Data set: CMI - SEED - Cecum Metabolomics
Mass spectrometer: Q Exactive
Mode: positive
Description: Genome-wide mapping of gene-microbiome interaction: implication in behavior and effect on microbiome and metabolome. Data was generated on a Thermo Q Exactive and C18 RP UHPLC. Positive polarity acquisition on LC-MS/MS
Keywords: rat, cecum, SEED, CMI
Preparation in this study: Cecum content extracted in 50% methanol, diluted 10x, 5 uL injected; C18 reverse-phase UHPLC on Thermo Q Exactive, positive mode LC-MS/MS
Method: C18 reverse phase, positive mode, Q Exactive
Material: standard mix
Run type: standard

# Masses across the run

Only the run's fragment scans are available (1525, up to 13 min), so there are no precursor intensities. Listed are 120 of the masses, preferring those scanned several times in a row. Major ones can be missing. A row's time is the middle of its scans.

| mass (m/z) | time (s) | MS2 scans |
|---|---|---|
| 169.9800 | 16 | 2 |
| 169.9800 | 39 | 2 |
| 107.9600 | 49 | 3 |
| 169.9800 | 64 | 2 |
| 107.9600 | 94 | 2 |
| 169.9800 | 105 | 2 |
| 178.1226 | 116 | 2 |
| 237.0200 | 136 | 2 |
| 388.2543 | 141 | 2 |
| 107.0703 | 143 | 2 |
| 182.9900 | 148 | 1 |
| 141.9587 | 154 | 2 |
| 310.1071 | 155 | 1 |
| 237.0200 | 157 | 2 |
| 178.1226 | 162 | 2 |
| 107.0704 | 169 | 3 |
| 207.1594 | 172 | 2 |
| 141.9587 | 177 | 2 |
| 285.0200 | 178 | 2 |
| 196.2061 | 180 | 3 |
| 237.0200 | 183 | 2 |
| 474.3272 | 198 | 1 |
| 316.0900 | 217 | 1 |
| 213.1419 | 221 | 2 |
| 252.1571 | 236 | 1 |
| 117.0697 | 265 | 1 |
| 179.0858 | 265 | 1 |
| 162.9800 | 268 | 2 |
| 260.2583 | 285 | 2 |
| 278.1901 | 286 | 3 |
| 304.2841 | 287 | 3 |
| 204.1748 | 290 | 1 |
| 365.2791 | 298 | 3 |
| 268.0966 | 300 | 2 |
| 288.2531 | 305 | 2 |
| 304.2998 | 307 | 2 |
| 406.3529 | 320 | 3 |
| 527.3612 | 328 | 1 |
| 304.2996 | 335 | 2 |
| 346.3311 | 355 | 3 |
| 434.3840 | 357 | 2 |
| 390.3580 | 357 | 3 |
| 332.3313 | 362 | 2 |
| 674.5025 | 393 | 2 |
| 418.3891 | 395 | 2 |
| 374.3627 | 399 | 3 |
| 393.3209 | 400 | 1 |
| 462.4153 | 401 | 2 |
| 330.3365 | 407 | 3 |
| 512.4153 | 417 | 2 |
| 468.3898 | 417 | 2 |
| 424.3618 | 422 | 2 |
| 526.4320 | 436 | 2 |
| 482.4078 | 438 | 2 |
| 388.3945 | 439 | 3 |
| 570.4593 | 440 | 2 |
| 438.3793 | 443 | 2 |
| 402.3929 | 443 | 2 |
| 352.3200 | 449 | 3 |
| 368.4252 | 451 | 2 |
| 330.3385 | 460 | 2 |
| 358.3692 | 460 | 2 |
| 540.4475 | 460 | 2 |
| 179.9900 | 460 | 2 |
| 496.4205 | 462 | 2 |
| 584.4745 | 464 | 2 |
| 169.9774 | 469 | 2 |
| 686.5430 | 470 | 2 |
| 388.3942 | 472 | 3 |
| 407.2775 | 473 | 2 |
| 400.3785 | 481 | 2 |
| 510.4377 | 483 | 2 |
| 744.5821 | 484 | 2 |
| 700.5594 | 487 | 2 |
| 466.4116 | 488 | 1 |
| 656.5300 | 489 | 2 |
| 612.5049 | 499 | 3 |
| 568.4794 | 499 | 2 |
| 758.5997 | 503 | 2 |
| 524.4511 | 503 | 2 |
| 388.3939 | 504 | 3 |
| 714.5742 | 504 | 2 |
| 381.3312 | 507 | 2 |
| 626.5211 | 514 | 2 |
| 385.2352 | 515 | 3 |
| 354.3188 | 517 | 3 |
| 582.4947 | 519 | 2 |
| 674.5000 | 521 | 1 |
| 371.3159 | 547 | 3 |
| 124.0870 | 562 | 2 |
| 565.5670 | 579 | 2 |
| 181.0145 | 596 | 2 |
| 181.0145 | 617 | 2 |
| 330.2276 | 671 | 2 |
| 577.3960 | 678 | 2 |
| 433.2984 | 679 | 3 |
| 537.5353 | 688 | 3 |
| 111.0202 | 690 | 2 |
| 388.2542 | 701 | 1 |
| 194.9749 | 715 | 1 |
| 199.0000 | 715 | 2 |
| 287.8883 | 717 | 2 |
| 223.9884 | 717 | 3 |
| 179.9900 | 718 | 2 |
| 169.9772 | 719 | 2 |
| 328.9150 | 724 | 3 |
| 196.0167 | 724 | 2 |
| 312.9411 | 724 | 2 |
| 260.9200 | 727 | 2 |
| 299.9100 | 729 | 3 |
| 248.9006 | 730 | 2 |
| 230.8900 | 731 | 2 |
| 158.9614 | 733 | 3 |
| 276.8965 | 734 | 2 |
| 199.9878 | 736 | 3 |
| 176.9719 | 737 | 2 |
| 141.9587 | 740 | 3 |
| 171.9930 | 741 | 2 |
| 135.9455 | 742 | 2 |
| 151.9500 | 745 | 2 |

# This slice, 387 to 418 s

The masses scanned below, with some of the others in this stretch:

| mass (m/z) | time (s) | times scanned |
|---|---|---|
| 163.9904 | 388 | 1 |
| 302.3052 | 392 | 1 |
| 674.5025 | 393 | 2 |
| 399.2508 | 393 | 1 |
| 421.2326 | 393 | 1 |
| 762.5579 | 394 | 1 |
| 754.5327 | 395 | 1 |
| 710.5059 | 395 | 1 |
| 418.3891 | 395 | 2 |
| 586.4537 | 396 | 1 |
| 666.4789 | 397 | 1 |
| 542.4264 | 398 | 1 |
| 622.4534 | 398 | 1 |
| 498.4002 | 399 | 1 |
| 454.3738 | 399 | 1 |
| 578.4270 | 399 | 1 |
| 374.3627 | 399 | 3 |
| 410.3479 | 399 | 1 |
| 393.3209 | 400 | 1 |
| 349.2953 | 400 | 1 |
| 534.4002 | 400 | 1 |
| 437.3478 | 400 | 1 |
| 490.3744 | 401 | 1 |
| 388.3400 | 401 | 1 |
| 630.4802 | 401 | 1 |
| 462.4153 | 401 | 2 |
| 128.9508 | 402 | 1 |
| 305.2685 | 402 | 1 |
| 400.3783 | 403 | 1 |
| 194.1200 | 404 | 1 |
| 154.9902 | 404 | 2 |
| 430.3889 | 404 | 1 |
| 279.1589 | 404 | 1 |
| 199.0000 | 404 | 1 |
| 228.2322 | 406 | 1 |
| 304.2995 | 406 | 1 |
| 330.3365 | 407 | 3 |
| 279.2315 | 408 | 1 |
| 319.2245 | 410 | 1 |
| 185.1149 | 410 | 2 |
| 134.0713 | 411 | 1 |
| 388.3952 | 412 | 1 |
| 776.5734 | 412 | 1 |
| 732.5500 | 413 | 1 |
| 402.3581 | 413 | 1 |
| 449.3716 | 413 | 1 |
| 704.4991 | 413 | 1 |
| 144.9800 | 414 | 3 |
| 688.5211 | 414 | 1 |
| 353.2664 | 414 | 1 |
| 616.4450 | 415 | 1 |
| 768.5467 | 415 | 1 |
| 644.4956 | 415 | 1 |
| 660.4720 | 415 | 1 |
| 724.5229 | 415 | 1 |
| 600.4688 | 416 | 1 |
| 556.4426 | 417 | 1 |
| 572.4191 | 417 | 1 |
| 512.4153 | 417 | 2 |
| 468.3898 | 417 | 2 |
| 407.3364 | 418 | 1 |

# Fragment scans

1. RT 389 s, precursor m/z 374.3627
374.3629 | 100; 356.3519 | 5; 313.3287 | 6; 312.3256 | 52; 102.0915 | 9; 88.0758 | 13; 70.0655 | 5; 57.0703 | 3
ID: [M+H]+ of C22H47NO3; a weak lead is 2-[hexadecyl-[2-(2-hydroxyethoxy)ethyl]amino]ethanol, CCCCCCCCCCCCCCCCN(CCO)CCOCCO or something close to it. Confidence 0.62.
Annotated peaks: 374.3629: precursor | 356.3519: C22H46NO2+ (loss of H2O) | 312.3256: C20H42NO+ (loss of C2H6O2) | 102.0915: C5H12NO+ | 88.0758: C4H10NO+ | 70.0655: C4H8N+ | 57.0703: C4H9+

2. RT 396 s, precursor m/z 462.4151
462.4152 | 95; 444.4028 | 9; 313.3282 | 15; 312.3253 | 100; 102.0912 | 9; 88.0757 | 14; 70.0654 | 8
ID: [M+H]+ of C26H55NO5; a weak lead is CCCCCCCCCCCCCCCCN(CCO)CCOCCOCCOCCO or something close to it. Confidence 0.56. Likely class: Organonitrogen compounds.
Annotated peaks: 462.4152: precursor | 312.3253: C20H42NO+ (loss of C6H14O4) | 102.0912: C5H12NO+ | 88.0757: C4H10NO+ | 70.0654: C4H8N+

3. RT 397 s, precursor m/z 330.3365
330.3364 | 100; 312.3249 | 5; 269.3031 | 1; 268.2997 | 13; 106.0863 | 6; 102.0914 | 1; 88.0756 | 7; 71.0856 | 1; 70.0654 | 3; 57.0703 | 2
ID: Level 3: related to the [M+H]+ ion of Lauryldiethanolamine, CCCCCCCCCCCCN(CCO)CCO, with +C4H8 (+56.0626 Da). That gives C20H43NO2 ([M+H]+). The link is tentative.
Annotated peaks: 330.3364: precursor | 268.2997: C18H38N+ (loss of C2H6O2) | 106.0863: C4H12NO2+ | 102.0914: C5H12NO+ | 88.0756: C4H10NO+ | 71.0856: C5H11+ | 70.0654: C4H8N+ | 57.0703: C4H9+

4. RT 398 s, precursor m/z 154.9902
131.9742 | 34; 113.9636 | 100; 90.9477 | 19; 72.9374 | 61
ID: Likely inorganic or metal-containing ion. Confidence 0.80.

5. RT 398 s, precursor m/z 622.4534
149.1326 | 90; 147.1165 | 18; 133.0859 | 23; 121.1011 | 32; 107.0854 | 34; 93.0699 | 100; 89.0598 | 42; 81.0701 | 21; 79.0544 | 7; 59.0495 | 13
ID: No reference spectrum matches. Formula candidates: C32H64NO10+, score 0.45. Low-mass fragments fit 149.1326 C11H17+, 147.1165 C11H15+, 133.0859 C6H13O3+, 121.1011 C9H13+, 107.0854 C8H11+, 93.0699 C7H9+, 89.0598 C4H9O2+, 81.0701 C6H9+, 79.0544 C6H7+, 59.0495 C3H7O+. Possible markers: 133.0859 (polyethylene glycol unit), 89.0598 (polyethylene glycol unit).

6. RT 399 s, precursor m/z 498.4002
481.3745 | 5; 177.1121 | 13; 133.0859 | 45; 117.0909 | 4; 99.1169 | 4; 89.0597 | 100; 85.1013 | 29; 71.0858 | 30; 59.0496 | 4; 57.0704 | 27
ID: [M+NH4]+ of C25H52O8; a weak lead is CCCCCCCCCCCOCCOCCOCCOCCOCCOCCOCCO or something close to it. Confidence 0.52. Likely class: Organooxygen compounds.
Annotated peaks: 481.3745: C25H53O8+ (loss of NH3) | 177.1121: C8H17O4+ | 133.0859: C6H13O3+ | 117.0909: C6H13O2+ | 99.1169: C7H15+ | 89.0597: C4H9O2+ | 85.1013: C6H13+ | 71.0858: C5H11+ | 59.0496: C3H7O+ | 57.0704: C4H9+

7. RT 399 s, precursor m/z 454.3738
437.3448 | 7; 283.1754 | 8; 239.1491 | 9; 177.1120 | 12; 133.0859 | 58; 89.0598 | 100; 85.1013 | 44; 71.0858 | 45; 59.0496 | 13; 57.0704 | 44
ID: [M+NH4]+ of C23H48O7; a weak lead is CCCCCCCCCCCOCCOCCOCCOCCOCCOCCO or something close to it. Confidence 0.53. Likely class: Organooxygen compounds.
Annotated peaks: 283.1754: C12H27O7+ (loss of C11H25N) | 239.1491: C10H23O6+ | 177.1120: C8H17O4+ | 133.0859: C6H13O3+ | 89.0598: C4H9O2+ | 85.1013: C6H13+ | 71.0858: C5H11+ | 59.0496: C3H7O+ | 57.0704: C4H9+
Possible structures for C23H48O7 [M+NH4]+ (probability): CCCCCCCCCCCOCCOCCOCCOCCOCCOCCO, p=0.39 | not listed, p=0.61

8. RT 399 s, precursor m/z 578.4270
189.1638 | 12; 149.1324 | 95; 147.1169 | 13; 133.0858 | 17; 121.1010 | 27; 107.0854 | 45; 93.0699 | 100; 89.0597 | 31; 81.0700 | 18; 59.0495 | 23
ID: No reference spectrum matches. Formula candidates: C30H60NO9+, score 0.56. If C30H60NO9+: assigned product ions: 189.1638 C14H21+, 149.1324 C11H17+, 147.1169 C11H15+, 133.0858 C6H13O3+, 121.1010 C9H13+, 107.0854 C8H11+, 93.0699 C7H9+, 89.0597 C4H9O2+, 81.0700 C6H9+, 59.0495 C3H7O+.

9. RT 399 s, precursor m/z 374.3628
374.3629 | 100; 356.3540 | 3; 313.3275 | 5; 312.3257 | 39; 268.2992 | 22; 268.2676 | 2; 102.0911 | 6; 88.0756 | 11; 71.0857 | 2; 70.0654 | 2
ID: [M+H]+ of C22H47NO3; a weak lead is 2-[hexadecyl-[2-(2-hydroxyethoxy)ethyl]amino]ethanol, CCCCCCCCCCCCCCCCN(CCO)CCOCCO or something close to it. Confidence 0.59.
Annotated peaks: 374.3629: precursor | 312.3257: C20H42NO+ (loss of C2H6O2) | 268.2992: C18H38N+ (loss of C4H10O3) | 102.0911: C5H12NO+ | 88.0756: C4H10NO+ | 71.0857: C5H11+ | 70.0654: C4H8N+

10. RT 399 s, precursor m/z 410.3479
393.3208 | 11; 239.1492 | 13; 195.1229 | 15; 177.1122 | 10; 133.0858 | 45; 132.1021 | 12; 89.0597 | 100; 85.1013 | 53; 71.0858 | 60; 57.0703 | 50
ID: [M+NH4]+ of C21H44O6; a weak lead is 2-[2-[2-[2-(2-undecoxyethoxy)ethoxy]ethoxy]ethoxy]ethanol, CCCCCCCCCCCOCCOCCOCCOCCOCCO or something close to it. Confidence 0.57. Likely class: Organooxygen compounds.
Annotated peaks: 393.3208: C21H45O6+ (loss of NH3) | 239.1492: C10H23O6+ (loss of C11H25N) | 195.1229: C8H19O5+ | 85.1013: C6H13+ | 71.0858: C5H11+ | 57.0703: C4H9+

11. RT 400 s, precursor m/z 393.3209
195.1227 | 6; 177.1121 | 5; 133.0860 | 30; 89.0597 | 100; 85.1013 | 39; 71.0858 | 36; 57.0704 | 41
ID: Elutes with scan 10, and together they fit one molecule, C21H44O6, as [M+NH4]+ there and [M+H]+ here. Likely 2-[2-[2-[2-(2-undecoxyethoxy)ethoxy]ethoxy]ethoxy]ethanol, CCCCCCCCCCCOCCOCCOCCOCCOCCO or a close isomer (C21H44O6, [M+H]+). Confidence 0.71. Likely class: Organooxygen compounds.
Annotated peaks: 195.1227: C8H19O5+ (loss of C13H26O) | 85.1013: C6H13+ | 71.0858: C5H11+ | 57.0704: C4H9+

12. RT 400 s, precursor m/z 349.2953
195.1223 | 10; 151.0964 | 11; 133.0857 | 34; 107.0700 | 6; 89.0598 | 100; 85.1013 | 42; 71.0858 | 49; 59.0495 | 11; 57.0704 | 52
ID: Likely 2-[2-[2-(2-undecoxyethoxy)ethoxy]ethoxy]ethanol, CCCCCCCCCCCOCCOCCOCCOCCO or a close isomer (C19H40O5, [M+H]+). Confidence 0.72. Likely class: Organooxygen compounds.
Annotated peaks: 195.1223: C8H19O5+ (loss of C11H22) | 151.0964: C6H15O4+ (loss of C13H26O) | 107.0700: C4H11O3+ | 85.1013: C6H13+ | 71.0858: C5H11+ | 59.0495: C3H7O+ | 57.0704: C4H9+

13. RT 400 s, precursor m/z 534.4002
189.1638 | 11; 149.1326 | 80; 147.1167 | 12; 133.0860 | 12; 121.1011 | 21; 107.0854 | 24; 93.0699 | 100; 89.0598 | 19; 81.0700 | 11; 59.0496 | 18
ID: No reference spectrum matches. Formula candidates: C28H56NO8+, score 0.84. If C28H56NO8+: assigned product ions: 189.1638 C14H21+, 149.1326 C11H17+, 147.1167 C11H15+, 121.1011 C9H13+, 107.0854 C8H11+, 93.0699 C7H9+, 81.0700 C6H9+, 59.0496 C3H7O+.

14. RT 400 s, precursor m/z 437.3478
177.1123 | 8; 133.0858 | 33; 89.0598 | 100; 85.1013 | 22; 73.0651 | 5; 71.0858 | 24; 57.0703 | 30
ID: Appears at about the same time as scan 7, and together they fit one molecule, C23H48O7, as [M+NH4]+ there and [M+H]+ here. [M+H]+ of C23H48O7; a weak lead is CCCCCCCCCCCOCCOCCOCCOCCOCCOCCO or something close to it. Confidence 0.60. Likely class: Organooxygen compounds.
Annotated peaks: 177.1123: C8H17O4+ | 133.0858: C6H13O3+ | 89.0598: C4H9O2+ | 85.1013: C6H13+ | 73.0651: C4H9O+ | 71.0858: C5H11+ | 57.0703: C4H9+

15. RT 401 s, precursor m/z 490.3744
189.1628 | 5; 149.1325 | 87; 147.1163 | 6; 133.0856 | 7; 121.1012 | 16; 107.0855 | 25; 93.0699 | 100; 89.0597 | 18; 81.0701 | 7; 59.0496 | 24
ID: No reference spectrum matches. Formula candidates: C26H52NO7+, score 0.65. If C26H52NO7+: assigned product ions: 149.1325 C11H17+, 147.1163 C11H15+, 121.1012 C9H13+, 107.0855 C8H11+, 93.0699 C7H9+, 81.0701 C6H9+, 59.0496 C3H7O+.

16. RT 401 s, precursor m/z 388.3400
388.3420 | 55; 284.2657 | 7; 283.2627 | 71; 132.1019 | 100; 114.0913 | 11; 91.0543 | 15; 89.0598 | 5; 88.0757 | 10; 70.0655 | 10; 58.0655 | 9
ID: [M+H]+ of C22H45NO4; a weak lead is 2-[bis(2-hydroxyethyl)amino]ethyl hexadecanoate, CCCCCCCCCCCCCCCC(=O)OCCN(CCO)CCO or something close to it. Confidence 0.69. Likely class: Fatty Acyls.
Annotated peaks: 388.3420: precursor | 283.2627: C18H35O2+ (loss of C4H11NO2) | 132.1019: C6H14NO2+ | 114.0913: C6H12NO+ | 91.0543: C7H7+ | 88.0757: C4H10NO+ | 70.0655: C4H8N+ | 58.0655: C3H8N+

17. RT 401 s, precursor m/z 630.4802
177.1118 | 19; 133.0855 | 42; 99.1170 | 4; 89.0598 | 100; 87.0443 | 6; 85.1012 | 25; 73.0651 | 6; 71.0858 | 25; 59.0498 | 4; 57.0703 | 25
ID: [M+NH4]+ of C31H64O11; a weak lead is CCCCCCCCCCCOCCOCCOCCOCCOCCOCCOCCOCCOCCOCCO or something close to it. Confidence 0.61. Likely class: Organooxygen compounds.
Annotated peaks: 177.1118: C8H17O4+ | 133.0855: C6H13O3+ | 99.1170: C7H15+ | 89.0598: C4H9O2+ | 87.0443: C4H7O2+ | 85.1012: C6H13+ | 73.0651: C4H9O+ | 71.0858: C5H11+ | 59.0498: C3H7O+ | 57.0703: C4H9+

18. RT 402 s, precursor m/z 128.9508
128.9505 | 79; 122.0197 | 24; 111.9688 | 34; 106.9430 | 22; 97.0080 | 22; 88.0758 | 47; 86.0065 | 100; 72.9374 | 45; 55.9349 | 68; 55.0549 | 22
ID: Probably not a sample metabolite as such: iron adduct ion, FeC2H3NO2+. This scan alone may not settle the call. Confidence 0.95.

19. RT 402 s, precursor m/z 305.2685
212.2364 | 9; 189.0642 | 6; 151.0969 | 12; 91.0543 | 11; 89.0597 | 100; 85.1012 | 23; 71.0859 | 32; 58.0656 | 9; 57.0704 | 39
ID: [M+H]+ of C17H36O4; a weak lead is 2-[2-(2-undecoxyethoxy)ethoxy]ethanol, CCCCCCCCCCCOCCOCCOCCO or something close to it. Confidence 0.69.
Annotated peaks: 151.0969: C6H15O4+ (loss of C11H22) | 91.0543: C7H7+ | 85.1012: C6H13+ | 71.0859: C5H11+ | 57.0704: C4H9+

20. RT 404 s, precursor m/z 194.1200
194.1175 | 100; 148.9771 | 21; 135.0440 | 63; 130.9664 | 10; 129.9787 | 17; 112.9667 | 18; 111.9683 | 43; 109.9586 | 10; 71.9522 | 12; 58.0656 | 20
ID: Ion C11H16NO2+, likely [M+H]+ of C11H15NO2; structure open.

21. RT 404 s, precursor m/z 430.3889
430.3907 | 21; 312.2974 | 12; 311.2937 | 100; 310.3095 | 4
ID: Ion formula probably C25H52NO4+. Confidence 0.87.
Annotated peaks: 430.3907: precursor | 311.2937: C20H39O2+ (loss of C5H13NO2) | 310.3095: C20H40NO+ (loss of C5H12O3)
Possible structures for C25H52NO4 [M]+ (probability): bis(2-hydroxyethyl)-methyl-(2-octadecanoyloxyethyl)azanium, CCCCCCCCCCCCCCCCCC(=O)OCC[N+](C)(CCO)CCO, p=0.41 | not listed, p=0.59

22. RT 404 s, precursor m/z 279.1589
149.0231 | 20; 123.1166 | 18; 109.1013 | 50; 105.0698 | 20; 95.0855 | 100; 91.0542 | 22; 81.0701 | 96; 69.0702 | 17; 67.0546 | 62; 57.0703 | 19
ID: Ion formula probably C16H23O4+. This spectrum alone may not be enough to confirm it. Confidence 0.53.
Annotated peaks: 149.0231: C8H5O3+ (loss of C8H18O) | 123.1166: C9H15+ (loss of C7H8O4) | 109.1013: C8H13+ (loss of C8H10O4) | 105.0698: C8H9+ (loss of C8H14O4) | 95.0855: C7H11+ (loss of C9H12O4) | 91.0542: C7H7+ (loss of C9H16O4) | 81.0701: C6H9+ (loss of C10H14O4) | 69.0702: C5H9+ | 67.0546: C5H7+ | 57.0703: C4H9+

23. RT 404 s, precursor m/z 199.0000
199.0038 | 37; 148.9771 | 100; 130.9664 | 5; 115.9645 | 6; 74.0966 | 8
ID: Likely inorganic or metal-containing ion. Confidence 0.80.

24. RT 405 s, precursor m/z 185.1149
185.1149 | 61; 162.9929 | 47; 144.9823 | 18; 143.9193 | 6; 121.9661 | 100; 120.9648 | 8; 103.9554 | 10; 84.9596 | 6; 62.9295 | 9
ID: Likely inorganic or metal-containing ion. This scan alone may not settle the call. Confidence 0.78.

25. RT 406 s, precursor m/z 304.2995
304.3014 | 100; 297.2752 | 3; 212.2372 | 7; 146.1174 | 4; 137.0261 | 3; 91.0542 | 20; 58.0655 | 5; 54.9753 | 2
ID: Benzododecinium, CCCCCCCCCCCC[N+](C)(C)Cc1ccccc1 or a close isomer (C21H38N, [M]+). Confidence 0.93.
Annotated peaks: 304.3014: precursor | 212.2372: C14H30N+ (loss of C7H8) | 91.0542: C7H7+ | 58.0655: C3H8N+

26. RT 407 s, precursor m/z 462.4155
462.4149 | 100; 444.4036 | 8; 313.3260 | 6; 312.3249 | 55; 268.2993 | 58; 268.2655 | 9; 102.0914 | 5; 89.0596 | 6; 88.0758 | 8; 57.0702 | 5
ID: Ion formula probably C26H56NO5+. Confidence 0.81.
Annotated peaks: 462.4149: precursor | 444.4036: C26H54NO4+ (loss of H2O) | 268.2993: C18H38N+ (loss of C8H18O5) | 102.0914: C5H12NO+ | 88.0758: C4H10NO+ | 57.0702: C4H9+

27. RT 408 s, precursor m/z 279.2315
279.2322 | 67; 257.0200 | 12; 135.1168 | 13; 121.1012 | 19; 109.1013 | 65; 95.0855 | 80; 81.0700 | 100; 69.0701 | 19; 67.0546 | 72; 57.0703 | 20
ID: Composition C18H31O2+; not identified further. Confidence 1.00. Likely class: Fatty Acyls.
Annotated peaks: 279.2322: precursor | 135.1168: C10H15+ (loss of C8H16O2) | 121.1012: C9H13+ (loss of C9H18O2) | 109.1013: C8H13+ (loss of C10H18O2) | 95.0855: C7H11+ (loss of C11H20O2) | 81.0700: C6H9+ (loss of C12H22O2) | 69.0701: C5H9+ | 67.0546: C5H7+ | 57.0703: C4H9+

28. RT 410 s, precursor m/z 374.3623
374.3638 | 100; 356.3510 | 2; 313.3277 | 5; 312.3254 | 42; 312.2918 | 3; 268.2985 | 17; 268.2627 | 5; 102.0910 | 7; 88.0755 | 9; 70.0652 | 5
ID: [M+H]+ of C22H47NO3; a weak lead is 2-[hexadecyl-[2-(2-hydroxyethoxy)ethyl]amino]ethanol, CCCCCCCCCCCCCCCCN(CCO)CCOCCO or something close to it. Confidence 0.58.
Annotated peaks: 374.3638: precursor | 312.3254: C20H42NO+ (loss of C2H6O2) | 102.0910: C5H12NO+ | 88.0755: C4H10NO+ | 70.0652: C4H8N+

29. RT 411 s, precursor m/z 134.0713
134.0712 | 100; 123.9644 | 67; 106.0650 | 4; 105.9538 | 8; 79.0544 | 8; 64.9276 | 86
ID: Composition C7H8N3+; not identified further. Some main peaks are unassigned, so the spectrum may be mixed.

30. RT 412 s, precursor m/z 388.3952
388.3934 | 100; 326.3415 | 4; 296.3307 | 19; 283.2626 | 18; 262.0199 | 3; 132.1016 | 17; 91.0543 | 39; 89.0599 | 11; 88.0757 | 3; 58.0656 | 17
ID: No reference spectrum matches. Formula: undetermined. Low-mass fragments fit 132.1016 C6H14NO2+, 91.0543 C7H7+, 89.0599 C4H9O2+, 88.0757 C4H10NO+, 58.0656 C3H8N+. Possible markers: 91.0543 (benzyl or tropylium), 89.0599 (polyethylene glycol unit).

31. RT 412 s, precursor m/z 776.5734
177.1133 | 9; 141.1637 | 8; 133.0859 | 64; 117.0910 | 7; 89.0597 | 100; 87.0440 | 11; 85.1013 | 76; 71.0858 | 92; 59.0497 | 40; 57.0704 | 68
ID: Ion C38H82NO14+, likely [M+NH4]+ of C38H78O14; structure open. Confidence 0.90. Likely class: Organooxygen compounds.
Annotated peaks: 141.1637: C10H21+ | 133.0859: C6H13O3+ | 117.0910: C6H13O2+ | 89.0597: C4H9O2+ | 87.0440: C4H7O2+ | 85.1013: C6H13+ | 71.0858: C5H11+ | 59.0497: C3H7O+ | 57.0704: C4H9+
Possible structures for C38H78O14 [M+NH4]+ (probability): CCCCCCCCCCCCOCCOCCOCCOCCOCCOCCOCCOCCOCCOCCOCCOCCOCCO, p=0.47 | not listed, p=0.53

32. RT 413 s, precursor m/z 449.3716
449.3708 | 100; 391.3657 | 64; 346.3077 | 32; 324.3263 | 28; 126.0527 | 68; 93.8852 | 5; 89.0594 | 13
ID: [M+Na]+ of C25H50N2O3; a weak lead is carboxymethyl-dimethyl-[3-(octadecanoylamino)propyl]azanium, CCCCCCCCCCCCCCCCCC(=O)NCCC[N+](C)(C)CC(=O)[O-] or something close to it. Confidence 0.58.
Annotated peaks: 449.3708: precursor | 391.3657: C23H48N2NaO+ (loss of C2H2O2) | 346.3077: C21H41NNaO+ (loss of C4H9NO2) | 324.3263: C21H42NO+ (loss of C4H8NNaO2) | 126.0527: C4H9NNaO2+

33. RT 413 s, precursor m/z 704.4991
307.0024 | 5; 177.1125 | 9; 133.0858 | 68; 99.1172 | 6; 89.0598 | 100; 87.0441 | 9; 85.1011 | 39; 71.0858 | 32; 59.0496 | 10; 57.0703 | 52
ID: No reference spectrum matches. Formula: undetermined. Low-mass fragments fit 133.0858 C6H13O3+, 99.1172 C7H15+, 89.0598 C4H9O2+, 87.0441 C4H7O2+, 85.1011 C6H13+, 71.0858 C5H11+, 59.0496 C3H7O+, 57.0703 C4H9+. Possible markers: 133.0858 (polyethylene glycol unit), 89.0598 (polyethylene glycol unit).

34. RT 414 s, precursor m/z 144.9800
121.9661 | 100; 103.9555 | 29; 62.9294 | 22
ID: Likely inorganic or metal-containing ion. This scan alone may not settle the call. Confidence 0.78.

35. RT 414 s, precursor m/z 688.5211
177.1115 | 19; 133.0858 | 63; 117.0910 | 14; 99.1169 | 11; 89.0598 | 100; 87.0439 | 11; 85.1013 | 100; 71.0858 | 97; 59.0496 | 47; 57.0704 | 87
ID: [M+NH4]+ of C34H70O12; a weak lead is CCCCCCCCCCCCOCCOCCOCCOCCOCCOCCOCCOCCOCCOCCOCCO or something close to it. Confidence 0.55. Likely class: Organooxygen compounds.
Annotated peaks: 177.1115: C8H17O4+ | 133.0858: C6H13O3+ | 117.0910: C6H13O2+ | 99.1169: C7H15+ | 89.0598: C4H9O2+ | 87.0439: C4H7O2+ | 85.1013: C6H13+ | 71.0858: C5H11+ | 59.0496: C3H7O+ | 57.0704: C4H9+

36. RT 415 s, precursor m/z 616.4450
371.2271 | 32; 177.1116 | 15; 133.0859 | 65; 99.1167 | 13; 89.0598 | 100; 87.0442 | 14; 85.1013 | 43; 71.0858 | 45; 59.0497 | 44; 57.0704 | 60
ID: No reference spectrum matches. Formula: undetermined. Low-mass fragments fit 133.0859 C6H13O3+, 99.1167 C7H15+, 89.0598 C4H9O2+, 87.0442 C4H7O2+, 85.1013 C6H13+, 71.0858 C5H11+, 59.0497 C3H7O+, 57.0704 C4H9+. Possible markers: 133.0859 (polyethylene glycol unit), 89.0598 (polyethylene glycol unit).

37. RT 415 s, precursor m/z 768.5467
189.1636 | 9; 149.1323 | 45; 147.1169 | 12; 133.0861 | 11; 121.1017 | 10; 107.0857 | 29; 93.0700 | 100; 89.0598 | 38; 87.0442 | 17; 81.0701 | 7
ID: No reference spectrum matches. Formula: undetermined. Low-mass fragments fit 149.1323 C11H17+, 147.1169 C11H15+, 133.0861 C6H13O3+, 121.1017 C9H13+, 107.0857 C8H11+, 93.0700 C7H9+, 89.0598 C4H9O2+, 87.0442 C4H7O2+, 81.0701 C6H9+. Possible markers: 89.0598 (polyethylene glycol unit).

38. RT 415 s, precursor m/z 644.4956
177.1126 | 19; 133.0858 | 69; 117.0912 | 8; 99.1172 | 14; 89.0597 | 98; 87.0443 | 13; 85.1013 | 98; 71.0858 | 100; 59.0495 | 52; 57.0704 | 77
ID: [M+NH4]+ of C32H66O11; a weak lead is CCCCCCCCCCCCOCCOCCOCCOCCOCCOCCOCCOCCOCCOCCO or something close to it. Confidence 0.52. Likely class: Organooxygen compounds.
Annotated peaks: 177.1126: C8H17O4+ | 133.0858: C6H13O3+ | 117.0912: C6H13O2+ | 99.1172: C7H15+ | 89.0597: C4H9O2+ | 87.0443: C4H7O2+ | 85.1013: C6H13+ | 71.0858: C5H11+ | 59.0495: C3H7O+ | 57.0704: C4H9+

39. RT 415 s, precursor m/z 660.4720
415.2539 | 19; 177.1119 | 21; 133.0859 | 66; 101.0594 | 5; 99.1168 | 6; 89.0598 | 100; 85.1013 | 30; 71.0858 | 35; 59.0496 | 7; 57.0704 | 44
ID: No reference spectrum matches. Formula: undetermined. Low-mass fragments fit 133.0859 C6H13O3+, 101.0594 C5H9O2+, 99.1168 C7H15+, 89.0598 C4H9O2+, 85.1013 C6H13+, 71.0858 C5H11+, 59.0496 C3H7O+, 57.0704 C4H9+. Possible markers: 133.0859 (polyethylene glycol unit), 89.0598 (polyethylene glycol unit).

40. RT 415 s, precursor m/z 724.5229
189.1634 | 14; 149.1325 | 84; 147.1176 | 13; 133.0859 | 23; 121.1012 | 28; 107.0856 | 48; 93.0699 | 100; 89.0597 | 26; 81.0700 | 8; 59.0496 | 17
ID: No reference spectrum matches. Formula: undetermined. Low-mass fragments fit 149.1325 C11H17+, 133.0859 C6H13O3+, 121.1012 C9H13+, 107.0856 C8H11+, 93.0699 C7H9+, 89.0597 C4H9O2+, 81.0700 C6H9+, 59.0496 C3H7O+. Possible markers: 133.0859 (polyethylene glycol unit), 89.0597 (polyethylene glycol unit).

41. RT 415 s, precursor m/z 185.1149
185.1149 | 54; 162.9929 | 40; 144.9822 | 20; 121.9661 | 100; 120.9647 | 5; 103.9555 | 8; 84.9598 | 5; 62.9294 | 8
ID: Likely inorganic or metal-containing ion. Confidence 0.80.

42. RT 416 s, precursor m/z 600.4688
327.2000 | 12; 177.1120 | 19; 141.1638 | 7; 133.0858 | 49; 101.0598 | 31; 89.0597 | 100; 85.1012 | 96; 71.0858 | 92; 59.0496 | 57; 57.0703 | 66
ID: [M+NH4]+ of C30H62O10; a weak lead is CCCCCCCCCCOCC(C)OCC(C)OCCOCCOCCOCCOCCOCCOCCO or something close to it. Confidence 0.65. Likely class: Organooxygen compounds.
Annotated peaks: 177.1120: C8H17O4+ | 141.1638: C10H21+ | 133.0858: C6H13O3+ | 101.0598: C5H9O2+ | 89.0597: C4H9O2+ | 85.1012: C6H13+ | 71.0858: C5H11+ | 59.0496: C3H7O+ | 57.0703: C4H9+

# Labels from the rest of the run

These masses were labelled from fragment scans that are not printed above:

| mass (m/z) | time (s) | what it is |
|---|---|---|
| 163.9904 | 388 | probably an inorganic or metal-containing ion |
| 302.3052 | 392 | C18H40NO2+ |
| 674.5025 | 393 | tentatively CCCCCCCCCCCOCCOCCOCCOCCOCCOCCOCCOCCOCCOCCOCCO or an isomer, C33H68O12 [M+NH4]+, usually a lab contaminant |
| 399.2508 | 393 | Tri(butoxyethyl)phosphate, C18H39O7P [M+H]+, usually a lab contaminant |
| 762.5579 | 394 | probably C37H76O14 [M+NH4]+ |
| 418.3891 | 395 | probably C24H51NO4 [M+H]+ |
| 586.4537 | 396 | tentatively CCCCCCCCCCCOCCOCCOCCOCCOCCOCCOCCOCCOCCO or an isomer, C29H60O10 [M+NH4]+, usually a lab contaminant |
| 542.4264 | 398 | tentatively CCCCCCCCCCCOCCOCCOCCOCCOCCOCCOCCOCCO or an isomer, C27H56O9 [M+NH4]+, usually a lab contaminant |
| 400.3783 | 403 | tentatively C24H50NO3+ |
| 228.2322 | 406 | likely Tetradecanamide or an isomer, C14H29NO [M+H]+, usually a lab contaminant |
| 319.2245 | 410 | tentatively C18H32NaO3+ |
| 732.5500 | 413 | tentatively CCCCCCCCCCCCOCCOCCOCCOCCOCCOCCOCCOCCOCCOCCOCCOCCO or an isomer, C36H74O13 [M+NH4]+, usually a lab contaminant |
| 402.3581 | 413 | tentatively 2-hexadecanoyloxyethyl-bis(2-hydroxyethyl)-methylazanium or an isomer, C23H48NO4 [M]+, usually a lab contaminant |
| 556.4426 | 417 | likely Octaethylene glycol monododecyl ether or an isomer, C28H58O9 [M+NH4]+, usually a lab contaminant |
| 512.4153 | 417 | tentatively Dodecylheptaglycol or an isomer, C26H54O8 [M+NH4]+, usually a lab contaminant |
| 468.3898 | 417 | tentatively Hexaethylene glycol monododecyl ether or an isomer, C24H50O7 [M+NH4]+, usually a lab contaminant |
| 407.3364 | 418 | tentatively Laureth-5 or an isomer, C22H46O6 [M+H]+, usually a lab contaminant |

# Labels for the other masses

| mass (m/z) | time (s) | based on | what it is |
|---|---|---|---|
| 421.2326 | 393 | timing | probably [M+Na]+ of the molecule that gives 399.2508 (Tri(butoxyethyl)phosphate), usually a lab contaminant |
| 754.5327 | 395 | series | probably a PEG-type polymer or detergent, one of a series with steps of C2H4O |
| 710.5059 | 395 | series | probably a PEG-type polymer or detergent, one of a series with steps of C2H4O |
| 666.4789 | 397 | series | probably a PEG-type polymer or detergent, one of a series with steps of C2H4O |
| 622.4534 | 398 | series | probably a PEG-type polymer or detergent, one of a series with steps of C2H4O |
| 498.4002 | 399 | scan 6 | tentatively CCCCCCCCCCCOCCOCCOCCOCCOCCOCCOCCO or an isomer, C25H52O8 [M+NH4]+, usually a lab contaminant |
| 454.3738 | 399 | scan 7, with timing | probably [M+NH4]+ of the molecule that gives 437.3478 (tentatively CCCCCCCCCCCOCCOCCOCCOCCOCCOCCO or an isomer), usually a lab contaminant |
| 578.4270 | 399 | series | probably a PEG-type polymer or detergent, one of a series with steps of C2H4O |
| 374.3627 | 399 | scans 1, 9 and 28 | tentatively 2-[hexadecyl-[2-(2-hydroxyethoxy)ethyl]amino]ethanol or an isomer, C22H47NO3 [M+H]+, usually a lab contaminant |
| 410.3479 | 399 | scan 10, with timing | probably [M+NH4]+ of the molecule that gives 393.3209 (C21H44O6), usually a lab contaminant |
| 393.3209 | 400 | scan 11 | likely 2-[2-[2-[2-(2-undecoxyethoxy)ethoxy]ethoxy]ethoxy]ethanol or an isomer, C21H44O6 [M+H]+, usually a lab contaminant |
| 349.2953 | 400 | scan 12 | likely 2-[2-[2-(2-undecoxyethoxy)ethoxy]ethoxy]ethanol or an isomer, C19H40O5 [M+H]+, usually a lab contaminant |
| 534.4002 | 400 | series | probably a PEG-type polymer or detergent, one of a series with steps of C2H4O |
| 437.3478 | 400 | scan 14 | tentatively CCCCCCCCCCCOCCOCCOCCOCCOCCOCCO or an isomer, C23H48O7 [M+H]+, usually a lab contaminant |
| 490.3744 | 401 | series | probably a PEG-type polymer or detergent, one of a series with steps of C2H4O |
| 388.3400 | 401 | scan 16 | tentatively 2-[bis(2-hydroxyethyl)amino]ethyl hexadecanoate or an isomer, C22H45NO4 [M+H]+, usually a lab contaminant |
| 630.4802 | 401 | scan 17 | tentatively CCCCCCCCCCCOCCOCCOCCOCCOCCOCCOCCOCCOCCOCCO or an isomer, C31H64O11 [M+NH4]+, usually a lab contaminant |
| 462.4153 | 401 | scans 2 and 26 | tentatively CCCCCCCCCCCCCCCCN(CCO)CCOCCOCCOCCO or an isomer, C26H55NO5 [M+H]+, usually a lab contaminant |
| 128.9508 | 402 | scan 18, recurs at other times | probably an iron adduct ion (perhaps background, or a peak's tail) |
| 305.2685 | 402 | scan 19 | tentatively 2-[2-(2-undecoxyethoxy)ethoxy]ethanol or an isomer, C17H36O4 [M+H]+, usually a lab contaminant |
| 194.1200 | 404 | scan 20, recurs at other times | probably C11H15NO2 [M+H]+ (perhaps background, or a peak's tail) |
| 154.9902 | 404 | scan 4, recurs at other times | probably an inorganic or metal-containing ion (perhaps background, or a peak's tail) |
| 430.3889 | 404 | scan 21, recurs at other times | tentatively C25H52NO4+ (perhaps background, or a peak's tail) |
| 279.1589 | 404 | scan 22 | tentatively C16H23O4+ |
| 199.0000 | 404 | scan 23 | probably an inorganic or metal-containing ion |
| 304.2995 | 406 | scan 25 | Benzododecinium or an isomer, C21H38N [M]+, usually a lab contaminant |
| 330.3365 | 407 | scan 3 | probably C20H43NO2 [M+H]+ |
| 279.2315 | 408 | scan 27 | C18H31O2+ |
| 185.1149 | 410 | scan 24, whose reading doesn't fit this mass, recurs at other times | unassigned (perhaps background, or a peak's tail) |
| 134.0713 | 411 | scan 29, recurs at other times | probably C7H8N3+ (the spectrum may be mixed) (perhaps background, or a peak's tail) |
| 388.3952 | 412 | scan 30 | unassigned |
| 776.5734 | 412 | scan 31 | probably C38H78O14 [M+NH4]+, in a PEG-type series, so probably a contaminant |
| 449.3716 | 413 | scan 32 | tentatively carboxymethyl-dimethyl-[3-(octadecanoylamino)propyl]azanium or an isomer, C25H50N2O3 [M+Na]+, usually a lab contaminant |
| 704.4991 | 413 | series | probably a PEG-type polymer or detergent, one of a series with steps of C2H4O |
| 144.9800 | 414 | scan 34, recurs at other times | probably an inorganic or metal-containing ion (perhaps background, or a peak's tail) |
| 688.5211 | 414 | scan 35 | tentatively CCCCCCCCCCCCOCCOCCOCCOCCOCCOCCOCCOCCOCCOCCOCCO or an isomer, C34H70O12 [M+NH4]+, usually a lab contaminant |
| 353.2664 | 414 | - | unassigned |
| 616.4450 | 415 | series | probably a PEG-type polymer or detergent, one of a series with steps of C2H4O |
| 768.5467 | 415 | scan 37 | unassigned |
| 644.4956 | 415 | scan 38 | tentatively CCCCCCCCCCCCOCCOCCOCCOCCOCCOCCOCCOCCOCCOCCO or an isomer, C32H66O11 [M+NH4]+, usually a lab contaminant |
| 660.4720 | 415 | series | probably a PEG-type polymer or detergent, one of a series with steps of C2H4O |
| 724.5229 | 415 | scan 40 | unassigned |
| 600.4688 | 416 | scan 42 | tentatively CCCCCCCCCCOCC(C)OCC(C)OCCOCCOCCOCCOCCOCCOCCO or an isomer, C30H62O10 [M+NH4]+, usually a lab contaminant |
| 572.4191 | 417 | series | probably a PEG-type polymer or detergent, one of a series with steps of C2H4O |

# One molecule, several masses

- At 393 s, 2 masses probably come from one molecule, Tri(butoxyethyl)phosphate (C18H39O7P), usually a lab contaminant: 399.2508 [M+H]+ and 421.2326 [M+Na]+.
- At 400 s, 2 masses probably come from one molecule, likely 2-[2-[2-[2-(2-undecoxyethoxy)ethoxy]ethoxy]ethoxy]ethanol or an isomer (C21H44O6), usually a lab contaminant: 393.3209 [M+H]+ and 410.3479 [M+NH4]+.
- At 400 s, 2 masses probably come from one molecule, tentatively CCCCCCCCCCCOCCOCCOCCOCCOCCOCCO or an isomer (C23H48O7), usually a lab contaminant: 437.3478 [M+H]+ and 454.3738 [M+NH4]+.